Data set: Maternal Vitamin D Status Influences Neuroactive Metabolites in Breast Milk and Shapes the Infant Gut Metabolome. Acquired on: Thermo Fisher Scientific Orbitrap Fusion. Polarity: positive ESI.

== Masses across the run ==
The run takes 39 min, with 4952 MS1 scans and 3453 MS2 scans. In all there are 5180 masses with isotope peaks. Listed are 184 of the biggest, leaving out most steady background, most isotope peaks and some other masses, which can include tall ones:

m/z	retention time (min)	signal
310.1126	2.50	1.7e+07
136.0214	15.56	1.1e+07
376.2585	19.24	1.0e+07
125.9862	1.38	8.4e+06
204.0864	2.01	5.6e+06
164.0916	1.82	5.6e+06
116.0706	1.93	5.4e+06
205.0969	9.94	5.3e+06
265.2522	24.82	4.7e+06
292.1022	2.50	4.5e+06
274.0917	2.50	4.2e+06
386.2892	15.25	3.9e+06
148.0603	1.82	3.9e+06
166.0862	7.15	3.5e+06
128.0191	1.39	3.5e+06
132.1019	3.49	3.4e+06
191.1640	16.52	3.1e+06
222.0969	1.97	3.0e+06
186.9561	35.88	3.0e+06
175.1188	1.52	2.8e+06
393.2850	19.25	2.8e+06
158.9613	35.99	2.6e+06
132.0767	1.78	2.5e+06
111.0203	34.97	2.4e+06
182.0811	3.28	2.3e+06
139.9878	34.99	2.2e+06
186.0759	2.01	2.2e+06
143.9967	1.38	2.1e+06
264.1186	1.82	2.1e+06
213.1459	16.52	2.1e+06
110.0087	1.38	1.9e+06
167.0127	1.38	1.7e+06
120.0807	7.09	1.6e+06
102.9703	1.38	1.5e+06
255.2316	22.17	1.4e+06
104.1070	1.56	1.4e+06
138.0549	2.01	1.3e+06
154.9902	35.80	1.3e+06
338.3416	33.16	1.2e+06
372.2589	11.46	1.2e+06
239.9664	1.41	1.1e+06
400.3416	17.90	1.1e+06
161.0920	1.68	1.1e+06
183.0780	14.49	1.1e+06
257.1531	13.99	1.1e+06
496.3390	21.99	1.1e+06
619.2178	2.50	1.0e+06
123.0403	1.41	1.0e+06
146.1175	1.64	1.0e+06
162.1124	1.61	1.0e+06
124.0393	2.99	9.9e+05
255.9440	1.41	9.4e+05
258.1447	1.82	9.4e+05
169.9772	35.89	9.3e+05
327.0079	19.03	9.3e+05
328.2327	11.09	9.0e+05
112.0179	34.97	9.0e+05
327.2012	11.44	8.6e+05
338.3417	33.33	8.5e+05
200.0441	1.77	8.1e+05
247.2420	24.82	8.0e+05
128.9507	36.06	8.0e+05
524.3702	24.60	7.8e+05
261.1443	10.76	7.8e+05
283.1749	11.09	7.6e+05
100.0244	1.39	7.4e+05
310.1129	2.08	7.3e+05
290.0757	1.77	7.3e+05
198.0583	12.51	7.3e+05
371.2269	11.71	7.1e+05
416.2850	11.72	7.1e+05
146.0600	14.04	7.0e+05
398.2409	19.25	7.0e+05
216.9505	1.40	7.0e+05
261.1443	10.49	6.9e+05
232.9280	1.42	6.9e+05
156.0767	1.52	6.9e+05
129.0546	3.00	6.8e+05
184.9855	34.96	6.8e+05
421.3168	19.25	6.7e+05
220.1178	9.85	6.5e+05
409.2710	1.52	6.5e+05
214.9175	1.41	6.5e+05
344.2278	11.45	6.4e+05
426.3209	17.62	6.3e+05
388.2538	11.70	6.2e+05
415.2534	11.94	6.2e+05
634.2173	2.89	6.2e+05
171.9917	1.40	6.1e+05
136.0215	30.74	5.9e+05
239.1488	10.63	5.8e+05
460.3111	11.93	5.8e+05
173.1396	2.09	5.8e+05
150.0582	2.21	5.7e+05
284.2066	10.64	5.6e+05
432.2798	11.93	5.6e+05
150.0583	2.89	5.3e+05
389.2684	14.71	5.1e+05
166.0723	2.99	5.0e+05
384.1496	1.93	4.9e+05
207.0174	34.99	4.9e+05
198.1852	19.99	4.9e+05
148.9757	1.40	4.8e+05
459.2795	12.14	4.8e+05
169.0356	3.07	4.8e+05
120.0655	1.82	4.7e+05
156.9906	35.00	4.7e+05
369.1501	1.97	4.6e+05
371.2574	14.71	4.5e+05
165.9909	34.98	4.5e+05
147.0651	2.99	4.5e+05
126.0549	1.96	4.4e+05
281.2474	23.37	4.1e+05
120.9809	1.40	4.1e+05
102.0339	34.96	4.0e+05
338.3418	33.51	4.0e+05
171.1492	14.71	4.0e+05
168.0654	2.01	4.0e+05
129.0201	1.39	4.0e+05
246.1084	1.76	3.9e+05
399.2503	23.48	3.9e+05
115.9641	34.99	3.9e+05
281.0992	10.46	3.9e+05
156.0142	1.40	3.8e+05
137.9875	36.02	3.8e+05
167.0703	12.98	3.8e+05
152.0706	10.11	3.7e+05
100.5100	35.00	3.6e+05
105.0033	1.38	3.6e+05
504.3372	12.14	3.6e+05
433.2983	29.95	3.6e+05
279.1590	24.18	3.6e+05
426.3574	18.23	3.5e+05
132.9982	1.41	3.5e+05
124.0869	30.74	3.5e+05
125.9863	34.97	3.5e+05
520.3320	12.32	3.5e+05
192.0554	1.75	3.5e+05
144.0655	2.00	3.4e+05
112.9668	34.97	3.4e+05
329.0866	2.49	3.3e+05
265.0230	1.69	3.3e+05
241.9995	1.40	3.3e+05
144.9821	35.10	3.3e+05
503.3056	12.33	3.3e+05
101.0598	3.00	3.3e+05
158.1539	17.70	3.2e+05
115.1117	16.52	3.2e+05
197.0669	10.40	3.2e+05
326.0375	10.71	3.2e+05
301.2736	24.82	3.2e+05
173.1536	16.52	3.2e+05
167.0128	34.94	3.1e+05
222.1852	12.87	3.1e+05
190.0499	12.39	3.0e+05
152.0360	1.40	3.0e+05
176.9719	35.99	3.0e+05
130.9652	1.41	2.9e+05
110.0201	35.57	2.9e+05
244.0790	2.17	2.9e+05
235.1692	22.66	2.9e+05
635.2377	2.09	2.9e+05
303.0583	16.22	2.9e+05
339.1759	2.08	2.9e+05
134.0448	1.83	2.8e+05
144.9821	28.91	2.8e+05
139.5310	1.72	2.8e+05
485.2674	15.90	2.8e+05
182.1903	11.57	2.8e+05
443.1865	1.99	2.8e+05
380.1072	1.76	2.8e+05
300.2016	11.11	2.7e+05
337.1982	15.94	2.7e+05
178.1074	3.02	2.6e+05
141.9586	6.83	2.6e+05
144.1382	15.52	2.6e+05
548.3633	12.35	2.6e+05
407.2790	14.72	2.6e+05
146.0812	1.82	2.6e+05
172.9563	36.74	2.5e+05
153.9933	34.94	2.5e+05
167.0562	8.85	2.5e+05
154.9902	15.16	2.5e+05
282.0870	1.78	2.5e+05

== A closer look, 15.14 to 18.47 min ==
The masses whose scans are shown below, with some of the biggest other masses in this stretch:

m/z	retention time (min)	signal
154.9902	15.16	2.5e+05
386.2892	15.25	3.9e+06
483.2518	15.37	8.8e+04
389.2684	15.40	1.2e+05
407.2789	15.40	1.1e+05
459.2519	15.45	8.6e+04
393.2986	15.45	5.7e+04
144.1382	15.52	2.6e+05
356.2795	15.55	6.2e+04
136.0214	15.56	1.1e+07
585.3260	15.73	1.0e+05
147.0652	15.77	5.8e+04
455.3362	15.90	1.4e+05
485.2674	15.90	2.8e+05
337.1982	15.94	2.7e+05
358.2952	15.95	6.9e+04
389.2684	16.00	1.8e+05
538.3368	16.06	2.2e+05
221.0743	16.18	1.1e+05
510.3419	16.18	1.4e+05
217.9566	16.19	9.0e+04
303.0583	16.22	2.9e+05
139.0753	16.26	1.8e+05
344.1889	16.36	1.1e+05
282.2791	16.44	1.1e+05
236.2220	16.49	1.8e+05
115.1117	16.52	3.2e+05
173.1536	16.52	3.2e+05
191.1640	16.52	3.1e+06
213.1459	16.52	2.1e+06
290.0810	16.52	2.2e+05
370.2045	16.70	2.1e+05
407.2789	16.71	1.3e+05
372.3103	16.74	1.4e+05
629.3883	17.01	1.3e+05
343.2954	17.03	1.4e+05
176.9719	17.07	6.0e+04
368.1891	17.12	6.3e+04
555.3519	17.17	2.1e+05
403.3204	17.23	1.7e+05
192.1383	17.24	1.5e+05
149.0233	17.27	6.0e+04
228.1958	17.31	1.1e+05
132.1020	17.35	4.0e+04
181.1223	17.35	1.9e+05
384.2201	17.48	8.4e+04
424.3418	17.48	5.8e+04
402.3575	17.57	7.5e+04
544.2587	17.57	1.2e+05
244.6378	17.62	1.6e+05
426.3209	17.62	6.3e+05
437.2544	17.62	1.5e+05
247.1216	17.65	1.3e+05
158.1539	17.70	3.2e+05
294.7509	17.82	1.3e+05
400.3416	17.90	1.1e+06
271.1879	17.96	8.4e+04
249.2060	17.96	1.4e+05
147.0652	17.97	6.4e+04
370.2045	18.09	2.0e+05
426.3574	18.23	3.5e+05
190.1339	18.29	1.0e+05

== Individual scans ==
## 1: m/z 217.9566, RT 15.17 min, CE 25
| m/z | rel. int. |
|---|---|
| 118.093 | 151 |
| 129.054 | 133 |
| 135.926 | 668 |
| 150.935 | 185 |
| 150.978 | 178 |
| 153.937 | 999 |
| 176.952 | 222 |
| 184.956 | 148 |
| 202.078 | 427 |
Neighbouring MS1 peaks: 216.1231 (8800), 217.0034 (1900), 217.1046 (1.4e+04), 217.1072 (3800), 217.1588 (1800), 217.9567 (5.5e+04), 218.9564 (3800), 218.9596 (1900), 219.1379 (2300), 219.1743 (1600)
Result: Likely inorganic or metal-containing ion.

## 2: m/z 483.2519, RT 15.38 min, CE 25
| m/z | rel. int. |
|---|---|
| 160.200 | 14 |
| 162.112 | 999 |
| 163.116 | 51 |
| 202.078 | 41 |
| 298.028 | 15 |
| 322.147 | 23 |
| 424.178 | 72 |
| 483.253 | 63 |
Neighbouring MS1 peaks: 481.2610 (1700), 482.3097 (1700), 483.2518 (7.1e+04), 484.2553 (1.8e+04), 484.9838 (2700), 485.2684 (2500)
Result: Fragments with one fitting formula: 162.112 C7H16NO3+. Candidate ion formulas, none certain: C24H39N2O6S+, score 0.19. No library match.

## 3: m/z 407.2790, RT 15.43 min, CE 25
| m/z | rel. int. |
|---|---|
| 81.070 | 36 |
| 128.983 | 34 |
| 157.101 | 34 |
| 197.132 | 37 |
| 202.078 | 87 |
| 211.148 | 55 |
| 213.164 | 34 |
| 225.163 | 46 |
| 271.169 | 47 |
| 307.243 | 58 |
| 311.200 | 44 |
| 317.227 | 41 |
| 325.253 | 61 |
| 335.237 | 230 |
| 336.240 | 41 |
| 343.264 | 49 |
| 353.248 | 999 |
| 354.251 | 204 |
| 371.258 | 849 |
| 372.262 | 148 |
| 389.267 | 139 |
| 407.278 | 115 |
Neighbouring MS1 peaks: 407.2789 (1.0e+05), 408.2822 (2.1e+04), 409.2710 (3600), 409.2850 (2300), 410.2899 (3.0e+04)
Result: Likely 3-alpha-7-beta-12-keto, CC(CCC(=O)O)C1CCC2C3C(O)CC4CC(O)CCC4(C)C3CC(=O)C12C or a close isomer (C24H38O5, [M+H]+). Likely class: Steroids and steroid derivatives.
Assigned peaks:
m/z 211.148 C16H19+
m/z 307.243 C23H31+
m/z 311.200 C21H27O2+
m/z 317.227 C24H29+
m/z 325.253 C23H33O+
m/z 335.237 C24H31O+
m/z 343.264 C23H35O2+ (loss of CH2O2 + H2O)
m/z 353.248 C24H33O2+ (loss of 3 H2O)
m/z 371.258 C24H35O3+ (loss of 2 H2O)
m/z 389.267 C24H37O4+ (loss of H2O)
m/z 407.278 precursor
Possible structures for C24H38O5 [M+H]+ (probability):
3-alpha-7-beta-12-keto, CC(CCC(=O)O)C1CCC2C3C(O)CC4CC(O)CCC4(C)C3CC(=O)C12C 0.31
3alpha,12beta-Dihydroxy-11-oxo-5beta-cholan-24-oic Acid, CC(CCC(=O)O)C1CCC2C3CCC4CC(O)CCC4(C)C3C(=O)C(O)C12C 0.04
3alpha,9alpha-Dihydroxy-11-oxo-5beta-cholan-24-oic Acid, CC(CCC(=O)O)C1CCC2C3CCC4CC(O)CCC4(C)C3(O)C(=O)CC12C 0.03
CC(CCC(=O)O)C1CCC2C3C(O)C(=O)C4CC(O)CCC4(C)C3CCC12C 0.03
not listed 0.59

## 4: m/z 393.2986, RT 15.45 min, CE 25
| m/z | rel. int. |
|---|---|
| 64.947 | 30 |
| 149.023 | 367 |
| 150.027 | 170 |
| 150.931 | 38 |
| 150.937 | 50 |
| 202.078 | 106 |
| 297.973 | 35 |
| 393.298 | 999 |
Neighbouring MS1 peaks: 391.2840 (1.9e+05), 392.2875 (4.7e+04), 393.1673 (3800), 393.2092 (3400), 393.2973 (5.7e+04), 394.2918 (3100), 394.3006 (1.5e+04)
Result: Ion formula C22H42NaO4+; adduct and structure open. Another ion of the same compound would help confirm this.

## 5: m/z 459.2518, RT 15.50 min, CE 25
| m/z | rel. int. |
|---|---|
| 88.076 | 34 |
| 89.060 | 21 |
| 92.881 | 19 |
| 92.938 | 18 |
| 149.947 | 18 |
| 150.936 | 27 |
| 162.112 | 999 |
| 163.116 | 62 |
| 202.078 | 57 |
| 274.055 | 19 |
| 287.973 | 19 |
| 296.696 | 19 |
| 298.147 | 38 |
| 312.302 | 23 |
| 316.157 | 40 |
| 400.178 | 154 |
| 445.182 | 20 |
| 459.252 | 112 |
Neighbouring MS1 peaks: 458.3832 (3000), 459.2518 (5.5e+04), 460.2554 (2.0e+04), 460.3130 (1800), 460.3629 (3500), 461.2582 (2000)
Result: Neutral losses: C3H9N to 400.178. Fragments with one fitting formula: 162.112 C7H16NO3+. Candidate ion formulas, none certain: C22H39N2O6S+, score 0.24. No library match.

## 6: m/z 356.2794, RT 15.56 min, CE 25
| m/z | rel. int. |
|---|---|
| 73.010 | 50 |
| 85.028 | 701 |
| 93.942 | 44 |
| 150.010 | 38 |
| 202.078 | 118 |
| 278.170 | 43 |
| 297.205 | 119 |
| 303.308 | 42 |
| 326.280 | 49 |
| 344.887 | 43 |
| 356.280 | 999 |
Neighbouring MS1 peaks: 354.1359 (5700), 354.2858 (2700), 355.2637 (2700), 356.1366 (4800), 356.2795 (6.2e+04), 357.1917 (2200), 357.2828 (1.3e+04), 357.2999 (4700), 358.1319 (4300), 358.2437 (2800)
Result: Tentative composition C20H38NO4+.
Assigned peaks:
m/z 85.028 C4H5O2+
m/z 297.205 C17H29O4+ (loss of C3H9N)
m/z 356.280 precursor

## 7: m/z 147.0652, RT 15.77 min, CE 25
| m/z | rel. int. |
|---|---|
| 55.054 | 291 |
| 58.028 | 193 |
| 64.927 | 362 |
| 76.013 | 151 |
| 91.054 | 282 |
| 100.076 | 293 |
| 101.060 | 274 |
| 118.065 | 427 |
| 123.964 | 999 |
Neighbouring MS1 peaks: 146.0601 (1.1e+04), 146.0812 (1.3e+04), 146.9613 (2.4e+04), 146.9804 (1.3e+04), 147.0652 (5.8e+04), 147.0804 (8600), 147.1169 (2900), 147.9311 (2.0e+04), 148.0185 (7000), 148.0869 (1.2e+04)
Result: Ion formula C6H11O4+; adduct and structure open. Some main peaks are unassigned, so the spectrum may be mixed.

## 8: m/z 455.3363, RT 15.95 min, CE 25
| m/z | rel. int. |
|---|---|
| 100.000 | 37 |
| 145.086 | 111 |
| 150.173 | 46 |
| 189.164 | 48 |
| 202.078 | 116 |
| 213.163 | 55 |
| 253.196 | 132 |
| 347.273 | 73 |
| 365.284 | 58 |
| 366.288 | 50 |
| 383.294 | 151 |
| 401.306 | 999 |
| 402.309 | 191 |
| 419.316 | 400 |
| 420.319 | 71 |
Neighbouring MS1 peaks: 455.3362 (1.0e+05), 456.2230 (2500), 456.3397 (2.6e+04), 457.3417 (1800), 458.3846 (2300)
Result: Tentatively 27-Norcholestanehexol, CC(CCC(O)C(O)CO)C1CCC2C3C(O)CC4CC(O)CCC4(C)C3CC(O)C12C or a related isomer (C26H46O6, [M+H]+). Likely class: Steroids and steroid derivatives.
Assigned peaks:
m/z 145.086 C7H13O3+
m/z 189.164 C14H21+
m/z 213.163 C16H21+
m/z 365.284 C26H37O+
m/z 383.294 C26H39O2+
m/z 401.306 C26H41O3+ (loss of 3 H2O)
m/z 419.316 C26H43O4+ (loss of 2 H2O)
Possible structures for C26H46O6 [M+H]+ (probability):
27-Norcholestanehexol, CC(CCC(O)C(O)CO)C1CCC2C3C(O)CC4CC(O)CCC4(C)C3CC(O)C12C 0.28
CC(CC(O)C(O)CCO)C1CCC2C3C(O)CC4CC(O)CCC4(C)C3CC(O)C12C (in silico) 0.03
not listed 0.69

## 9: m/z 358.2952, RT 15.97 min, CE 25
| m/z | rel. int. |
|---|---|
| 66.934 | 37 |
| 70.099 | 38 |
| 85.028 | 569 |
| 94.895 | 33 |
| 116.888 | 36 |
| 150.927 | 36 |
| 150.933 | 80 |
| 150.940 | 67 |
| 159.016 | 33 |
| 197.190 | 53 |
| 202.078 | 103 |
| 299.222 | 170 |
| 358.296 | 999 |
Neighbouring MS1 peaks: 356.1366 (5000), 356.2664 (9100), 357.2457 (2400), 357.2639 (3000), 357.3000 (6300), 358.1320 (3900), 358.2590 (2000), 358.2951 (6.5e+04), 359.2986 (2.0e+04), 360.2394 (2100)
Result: Ion formula C20H40NO4+; adduct and structure open. Likely class: Fatty Acyls. This scan alone may not settle the call.
Assigned peaks:
m/z 85.028 C4H5O2+
m/z 197.190 C13H25O+
m/z 299.222 C17H31O4+ (loss of C3H9N)
m/z 358.296 precursor

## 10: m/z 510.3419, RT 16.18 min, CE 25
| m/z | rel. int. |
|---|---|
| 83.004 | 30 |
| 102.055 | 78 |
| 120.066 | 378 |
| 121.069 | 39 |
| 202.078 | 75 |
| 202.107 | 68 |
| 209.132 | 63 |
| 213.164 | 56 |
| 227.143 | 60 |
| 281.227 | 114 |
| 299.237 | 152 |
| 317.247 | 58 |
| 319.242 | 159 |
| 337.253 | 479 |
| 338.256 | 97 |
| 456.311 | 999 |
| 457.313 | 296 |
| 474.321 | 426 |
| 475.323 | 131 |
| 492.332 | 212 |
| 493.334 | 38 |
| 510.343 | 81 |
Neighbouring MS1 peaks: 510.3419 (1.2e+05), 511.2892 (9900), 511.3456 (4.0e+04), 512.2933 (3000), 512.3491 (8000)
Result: Likely Thr-CA, CC(O)C(NC(=O)CCC(C)C1CCC2C3C(O)CC4CC(O)CCC4(C)C3CC(O)C12C)C(=O)O or a close isomer (C28H47NO7, [M+H]+). Likely class: Steroids and steroid derivatives.
Assigned peaks:
m/z 102.055 C4H8NO2+
m/z 120.066 C4H10NO3+
m/z 202.107 C9H16NO4+
m/z 209.132 C16H17+
m/z 213.164 C16H21+
m/z 227.143 C16H19O+
m/z 299.237 C21H31O+
m/z 317.247 C21H33O2+
m/z 456.311 C28H42NO4+ (loss of 3 H2O)
m/z 474.321 C28H44NO5+ (loss of 2 H2O)
m/z 492.332 C28H46NO6+ (loss of H2O)
m/z 510.343 precursor

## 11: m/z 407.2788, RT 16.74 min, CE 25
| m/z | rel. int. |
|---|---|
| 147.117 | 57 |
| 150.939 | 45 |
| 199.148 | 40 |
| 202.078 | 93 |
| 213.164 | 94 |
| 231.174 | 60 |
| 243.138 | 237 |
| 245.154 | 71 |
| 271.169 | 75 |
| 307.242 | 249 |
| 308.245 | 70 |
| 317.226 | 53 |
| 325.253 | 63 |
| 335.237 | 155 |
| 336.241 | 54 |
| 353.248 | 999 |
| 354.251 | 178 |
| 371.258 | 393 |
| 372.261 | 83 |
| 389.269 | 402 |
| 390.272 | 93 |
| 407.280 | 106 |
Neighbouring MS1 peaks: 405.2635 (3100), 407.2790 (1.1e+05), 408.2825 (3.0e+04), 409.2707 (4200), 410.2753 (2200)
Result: Likely 3-alpha-7-beta-12-keto, CC(CCC(=O)O)C1CCC2C3C(O)CC4CC(O)CCC4(C)C3CC(=O)C12C or a close isomer (C24H38O5, [M+H]+). Likely class: Steroids and steroid derivatives.
Assigned peaks:
m/z 147.117 C11H15+
m/z 199.148 C15H19+
m/z 213.164 C16H21+
m/z 231.174 C16H23O+
m/z 245.154 C16H21O2+
m/z 307.242 C23H31+
m/z 317.226 C24H29+
m/z 325.253 C23H33O+
m/z 335.237 C24H31O+
m/z 353.248 C24H33O2+ (loss of 3 H2O)
m/z 371.258 C24H35O3+ (loss of 2 H2O)
m/z 389.269 C24H37O4+ (loss of H2O)
m/z 407.280 precursor
Possible structures for C24H38O5 [M+H]+ (probability):
3-alpha-7-beta-12-keto, CC(CCC(=O)O)C1CCC2C3C(O)CC4CC(O)CCC4(C)C3CC(=O)C12C 0.34
3alpha,12beta-Dihydroxy-11-oxo-5beta-cholan-24-oic Acid, CC(CCC(=O)O)C1CCC2C3CCC4CC(O)CCC4(C)C3C(=O)C(O)C12C 0.05
CC(CCC(=O)O)C1CC(=O)C2C3CCC4CC(O)CCC4(C)C3CC(O)C12C 0.04
not listed 0.57

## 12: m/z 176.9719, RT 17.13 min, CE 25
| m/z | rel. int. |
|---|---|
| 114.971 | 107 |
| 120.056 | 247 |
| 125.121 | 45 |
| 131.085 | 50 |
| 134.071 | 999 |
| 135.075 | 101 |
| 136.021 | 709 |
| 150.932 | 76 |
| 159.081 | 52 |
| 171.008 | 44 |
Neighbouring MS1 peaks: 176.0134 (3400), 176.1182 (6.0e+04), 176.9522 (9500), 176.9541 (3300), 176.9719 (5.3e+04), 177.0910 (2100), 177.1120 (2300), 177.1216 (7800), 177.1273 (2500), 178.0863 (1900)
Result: Formula: undetermined. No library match.

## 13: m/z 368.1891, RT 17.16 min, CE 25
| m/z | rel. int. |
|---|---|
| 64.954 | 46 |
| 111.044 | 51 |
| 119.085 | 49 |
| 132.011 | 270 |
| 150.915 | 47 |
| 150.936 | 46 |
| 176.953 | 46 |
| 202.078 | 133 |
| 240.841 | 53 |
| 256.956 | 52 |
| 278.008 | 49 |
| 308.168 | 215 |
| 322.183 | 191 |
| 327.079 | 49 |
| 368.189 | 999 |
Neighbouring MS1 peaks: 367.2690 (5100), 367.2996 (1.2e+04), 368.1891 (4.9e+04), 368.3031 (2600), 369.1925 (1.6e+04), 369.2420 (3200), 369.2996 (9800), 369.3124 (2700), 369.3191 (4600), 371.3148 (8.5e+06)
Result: Tentative composition C19H30NO4S+. This spectrum alone may not be enough to confirm it.
Assigned peaks:
m/z 111.044 C6H7O2+
m/z 119.085 C9H11+
m/z 132.011 C4H6NO2S+
m/z 202.078 C16H10+•
m/z 308.168 C17H26NO2S+ (loss of C2H4O2)
m/z 322.183 C18H28NO2S+ (loss of CH2O2)
m/z 368.189 precursor

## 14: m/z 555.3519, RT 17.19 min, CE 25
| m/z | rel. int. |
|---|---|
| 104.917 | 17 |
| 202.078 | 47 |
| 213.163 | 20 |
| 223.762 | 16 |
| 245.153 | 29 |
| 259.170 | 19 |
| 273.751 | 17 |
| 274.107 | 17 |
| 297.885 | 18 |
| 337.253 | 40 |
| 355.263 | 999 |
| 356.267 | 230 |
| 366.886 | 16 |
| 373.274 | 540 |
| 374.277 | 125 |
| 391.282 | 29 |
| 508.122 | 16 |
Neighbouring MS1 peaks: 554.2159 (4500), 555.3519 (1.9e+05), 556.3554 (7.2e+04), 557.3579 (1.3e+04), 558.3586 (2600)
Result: Likely formula C30H50O9 ([M+H]+, ion C30H51O9+). Some main peaks are unassigned, so the spectrum may be mixed.

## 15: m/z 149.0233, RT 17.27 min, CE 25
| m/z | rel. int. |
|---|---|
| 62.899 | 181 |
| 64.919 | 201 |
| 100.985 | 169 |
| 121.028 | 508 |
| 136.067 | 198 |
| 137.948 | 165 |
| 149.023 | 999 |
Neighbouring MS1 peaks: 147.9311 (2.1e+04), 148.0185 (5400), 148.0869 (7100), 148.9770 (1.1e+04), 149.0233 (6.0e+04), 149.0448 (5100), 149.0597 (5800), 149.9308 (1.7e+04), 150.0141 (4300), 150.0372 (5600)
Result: Tentative composition C8H5O3+.

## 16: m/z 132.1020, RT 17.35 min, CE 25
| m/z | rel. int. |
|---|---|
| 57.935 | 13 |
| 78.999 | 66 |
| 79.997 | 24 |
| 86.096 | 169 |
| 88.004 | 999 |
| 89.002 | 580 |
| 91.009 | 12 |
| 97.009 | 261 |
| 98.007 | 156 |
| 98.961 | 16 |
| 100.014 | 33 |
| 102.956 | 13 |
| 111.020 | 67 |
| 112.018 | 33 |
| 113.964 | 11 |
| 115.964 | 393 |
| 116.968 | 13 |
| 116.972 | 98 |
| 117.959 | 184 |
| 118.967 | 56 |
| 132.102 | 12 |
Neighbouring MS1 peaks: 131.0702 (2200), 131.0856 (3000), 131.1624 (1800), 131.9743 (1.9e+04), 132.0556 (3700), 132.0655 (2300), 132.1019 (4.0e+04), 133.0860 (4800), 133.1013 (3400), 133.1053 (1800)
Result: Likely formula C6H13NO2 ([M+H]+, ion C6H14NO2+). Some main peaks are unassigned, so the spectrum may be mixed.

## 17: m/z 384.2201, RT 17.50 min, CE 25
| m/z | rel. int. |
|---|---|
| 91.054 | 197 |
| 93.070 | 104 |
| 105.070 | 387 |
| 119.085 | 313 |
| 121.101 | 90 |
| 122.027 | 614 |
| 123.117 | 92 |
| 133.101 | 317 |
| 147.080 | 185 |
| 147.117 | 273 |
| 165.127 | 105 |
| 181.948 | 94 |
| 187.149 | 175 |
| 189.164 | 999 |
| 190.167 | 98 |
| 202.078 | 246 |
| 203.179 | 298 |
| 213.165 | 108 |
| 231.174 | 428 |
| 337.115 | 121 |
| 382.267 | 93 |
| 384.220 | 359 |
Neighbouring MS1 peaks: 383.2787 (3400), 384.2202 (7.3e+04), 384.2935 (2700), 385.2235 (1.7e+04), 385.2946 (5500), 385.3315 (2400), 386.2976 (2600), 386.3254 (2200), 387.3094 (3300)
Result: Tentative composition C20H34NO4S+.
Assigned peaks:
m/z 91.054 C7H7+
m/z 93.070 C7H9+
m/z 105.070 C8H9+
m/z 119.085 C9H11+
m/z 121.101 C9H13+
m/z 122.027 C3H8NO2S+
m/z 123.117 C9H15+
m/z 133.101 C10H13+
m/z 147.080 C10H11O+
m/z 147.117 C11H15+
m/z 165.127 C11H17O+
m/z 187.149 C14H19+
m/z 189.164 C14H21+
m/z 203.179 C15H23+
m/z 213.165 C16H21+
m/z 231.174 C16H23O+
m/z 384.220 precursor

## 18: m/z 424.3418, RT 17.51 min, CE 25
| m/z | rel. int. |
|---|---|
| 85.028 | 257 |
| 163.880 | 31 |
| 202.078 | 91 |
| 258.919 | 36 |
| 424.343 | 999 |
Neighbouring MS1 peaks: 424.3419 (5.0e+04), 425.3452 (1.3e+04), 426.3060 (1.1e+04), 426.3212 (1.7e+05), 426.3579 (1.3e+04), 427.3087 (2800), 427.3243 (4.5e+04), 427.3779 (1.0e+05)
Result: Tentative composition C25H46NO4+.
Assigned peaks:
m/z 85.028 C4H5O2+
m/z 424.343 precursor

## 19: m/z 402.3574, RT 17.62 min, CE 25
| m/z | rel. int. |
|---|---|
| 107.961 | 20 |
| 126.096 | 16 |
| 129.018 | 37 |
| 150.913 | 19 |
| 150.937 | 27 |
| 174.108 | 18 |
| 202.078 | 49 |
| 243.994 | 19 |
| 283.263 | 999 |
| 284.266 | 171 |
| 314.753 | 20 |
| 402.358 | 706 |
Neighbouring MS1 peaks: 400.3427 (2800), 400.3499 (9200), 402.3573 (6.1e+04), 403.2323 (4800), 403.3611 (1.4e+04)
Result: Tentative composition C23H48NO4+.
Assigned peaks:
m/z 283.263 C18H35O2+
m/z 402.358 precursor

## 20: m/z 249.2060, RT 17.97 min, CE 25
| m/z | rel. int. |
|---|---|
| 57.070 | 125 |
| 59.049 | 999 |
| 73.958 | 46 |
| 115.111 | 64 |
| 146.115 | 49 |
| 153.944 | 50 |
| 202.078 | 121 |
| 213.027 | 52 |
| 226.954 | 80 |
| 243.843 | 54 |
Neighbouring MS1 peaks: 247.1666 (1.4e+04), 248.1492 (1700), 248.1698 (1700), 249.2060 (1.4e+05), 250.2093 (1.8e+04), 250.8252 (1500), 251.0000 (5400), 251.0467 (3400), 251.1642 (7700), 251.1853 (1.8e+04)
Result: Candidate ion formulas, none certain: C13H29O4+, score 0.76. Top candidate: [M+H]+ of C13H28O4. Assuming C13H29O4+: fragment formulas: 115.111 C7H15O+, 59.049 C3H7O+, 57.070 C4H9+. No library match.

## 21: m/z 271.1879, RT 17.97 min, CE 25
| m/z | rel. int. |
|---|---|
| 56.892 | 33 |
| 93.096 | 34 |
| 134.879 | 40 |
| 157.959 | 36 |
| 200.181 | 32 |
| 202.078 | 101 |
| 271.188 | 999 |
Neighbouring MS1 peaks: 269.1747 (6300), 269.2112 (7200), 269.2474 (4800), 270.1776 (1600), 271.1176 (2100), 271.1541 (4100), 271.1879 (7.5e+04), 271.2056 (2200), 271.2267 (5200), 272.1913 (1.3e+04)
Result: Ion formula C13H28NaO4+; adduct and structure open. Another ion of the same compound would help confirm this.

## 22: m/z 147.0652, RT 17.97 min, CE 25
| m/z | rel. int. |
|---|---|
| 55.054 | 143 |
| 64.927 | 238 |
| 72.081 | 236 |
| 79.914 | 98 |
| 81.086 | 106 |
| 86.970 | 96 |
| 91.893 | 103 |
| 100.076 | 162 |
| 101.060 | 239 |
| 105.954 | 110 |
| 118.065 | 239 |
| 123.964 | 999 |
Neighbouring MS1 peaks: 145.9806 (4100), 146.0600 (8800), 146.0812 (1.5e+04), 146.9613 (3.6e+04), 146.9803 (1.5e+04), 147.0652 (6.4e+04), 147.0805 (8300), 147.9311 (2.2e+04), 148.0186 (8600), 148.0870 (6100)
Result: Ion formula C6H11O4+; adduct and structure open. Some main peaks are unassigned, so the spectrum may be mixed.

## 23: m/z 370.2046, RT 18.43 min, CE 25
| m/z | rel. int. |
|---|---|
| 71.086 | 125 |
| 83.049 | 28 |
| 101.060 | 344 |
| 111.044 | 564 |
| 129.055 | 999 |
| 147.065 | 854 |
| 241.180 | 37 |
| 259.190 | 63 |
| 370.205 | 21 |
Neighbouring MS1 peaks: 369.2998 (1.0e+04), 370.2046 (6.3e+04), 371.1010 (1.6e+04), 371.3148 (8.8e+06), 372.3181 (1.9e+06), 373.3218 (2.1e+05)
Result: Probably not a sample metabolite as such: magnesium adduct ion, MgC15H33NO6Na+.

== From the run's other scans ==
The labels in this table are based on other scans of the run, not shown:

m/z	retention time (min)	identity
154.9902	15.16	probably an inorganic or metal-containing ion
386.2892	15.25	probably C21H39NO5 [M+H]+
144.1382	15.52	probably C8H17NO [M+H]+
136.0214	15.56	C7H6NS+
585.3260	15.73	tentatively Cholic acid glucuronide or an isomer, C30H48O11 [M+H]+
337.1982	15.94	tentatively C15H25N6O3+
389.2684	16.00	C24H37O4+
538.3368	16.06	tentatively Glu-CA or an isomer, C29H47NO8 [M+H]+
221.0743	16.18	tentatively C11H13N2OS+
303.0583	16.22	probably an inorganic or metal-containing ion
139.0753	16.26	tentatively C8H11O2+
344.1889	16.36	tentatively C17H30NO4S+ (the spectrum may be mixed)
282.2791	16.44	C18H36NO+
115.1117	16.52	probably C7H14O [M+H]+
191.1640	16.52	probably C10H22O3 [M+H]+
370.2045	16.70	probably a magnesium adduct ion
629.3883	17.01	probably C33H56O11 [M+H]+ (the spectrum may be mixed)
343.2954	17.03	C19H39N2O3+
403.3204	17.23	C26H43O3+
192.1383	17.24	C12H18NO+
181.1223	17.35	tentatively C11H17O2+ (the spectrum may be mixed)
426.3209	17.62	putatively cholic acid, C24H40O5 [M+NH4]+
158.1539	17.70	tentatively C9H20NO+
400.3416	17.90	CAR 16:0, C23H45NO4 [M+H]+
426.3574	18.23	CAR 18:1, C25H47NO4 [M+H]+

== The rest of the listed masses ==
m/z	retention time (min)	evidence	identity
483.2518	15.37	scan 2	unassigned
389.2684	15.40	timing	probably [M+H-H2O]+ of the molecule that gives 407.2789 (likely 3-alpha-7-beta-12-keto or an isomer)
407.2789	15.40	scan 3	likely 3-alpha-7-beta-12-keto or an isomer, C24H38O5 [M+H]+
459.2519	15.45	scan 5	unassigned
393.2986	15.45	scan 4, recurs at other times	probably C22H42NaO4+ (perhaps background, or a peak's tail)
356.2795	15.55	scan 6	tentatively C20H38NO4+
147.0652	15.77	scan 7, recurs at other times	probably C6H11O4+ (the spectrum may be mixed) (perhaps background, or a peak's tail)
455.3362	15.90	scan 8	tentatively 27-Norcholestanehexol or an isomer, C26H46O6 [M+H]+
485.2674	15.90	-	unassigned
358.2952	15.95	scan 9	probably C20H40NO4+
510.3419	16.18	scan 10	likely Thr-CA or an isomer, C28H47NO7 [M+H]+
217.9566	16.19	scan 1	probably an inorganic or metal-containing ion
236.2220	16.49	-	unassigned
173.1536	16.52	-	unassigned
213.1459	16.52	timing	probably [M+Na]+ of the molecule that gives 191.1640 (C10H22O3)
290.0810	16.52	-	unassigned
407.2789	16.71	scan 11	likely 3-alpha-7-beta-12-keto or an isomer, C24H38O5 [M+H]+
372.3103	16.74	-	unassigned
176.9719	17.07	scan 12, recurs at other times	unassigned (perhaps background, or a peak's tail)
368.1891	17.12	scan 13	tentatively C19H30NO4S+
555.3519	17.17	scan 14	probably C30H50O9 [M+H]+ (the spectrum may be mixed)
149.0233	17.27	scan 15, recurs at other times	tentatively C8H5O3+ (perhaps background, or a peak's tail)
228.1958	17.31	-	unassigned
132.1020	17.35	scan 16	probably C6H13NO2 [M+H]+ (the spectrum may be mixed)
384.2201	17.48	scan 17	tentatively C20H34NO4S+
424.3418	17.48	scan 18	tentatively C25H46NO4+
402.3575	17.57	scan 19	tentatively C23H48NO4+
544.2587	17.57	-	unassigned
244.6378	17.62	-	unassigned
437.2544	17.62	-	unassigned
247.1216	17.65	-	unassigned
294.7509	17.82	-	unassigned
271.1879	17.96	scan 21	probably C13H28NaO4+
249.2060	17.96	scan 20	unassigned
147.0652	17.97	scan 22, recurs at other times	probably C6H11O4+ (the spectrum may be mixed) (perhaps background, or a peak's tail)
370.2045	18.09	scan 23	probably a magnesium adduct ion
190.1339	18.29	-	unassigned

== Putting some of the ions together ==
- At 15.40 min, 2 masses probably come from one molecule, likely 3-alpha-7-beta-12-keto or an isomer (C24H38O5): 407.2789 [M+H]+ and 389.2684 [M+H-H2O]+.
- At 16.52 min, 2 masses probably come from one molecule, C10H22O3: 191.1640 [M+H]+ and 213.1459 [M+Na]+.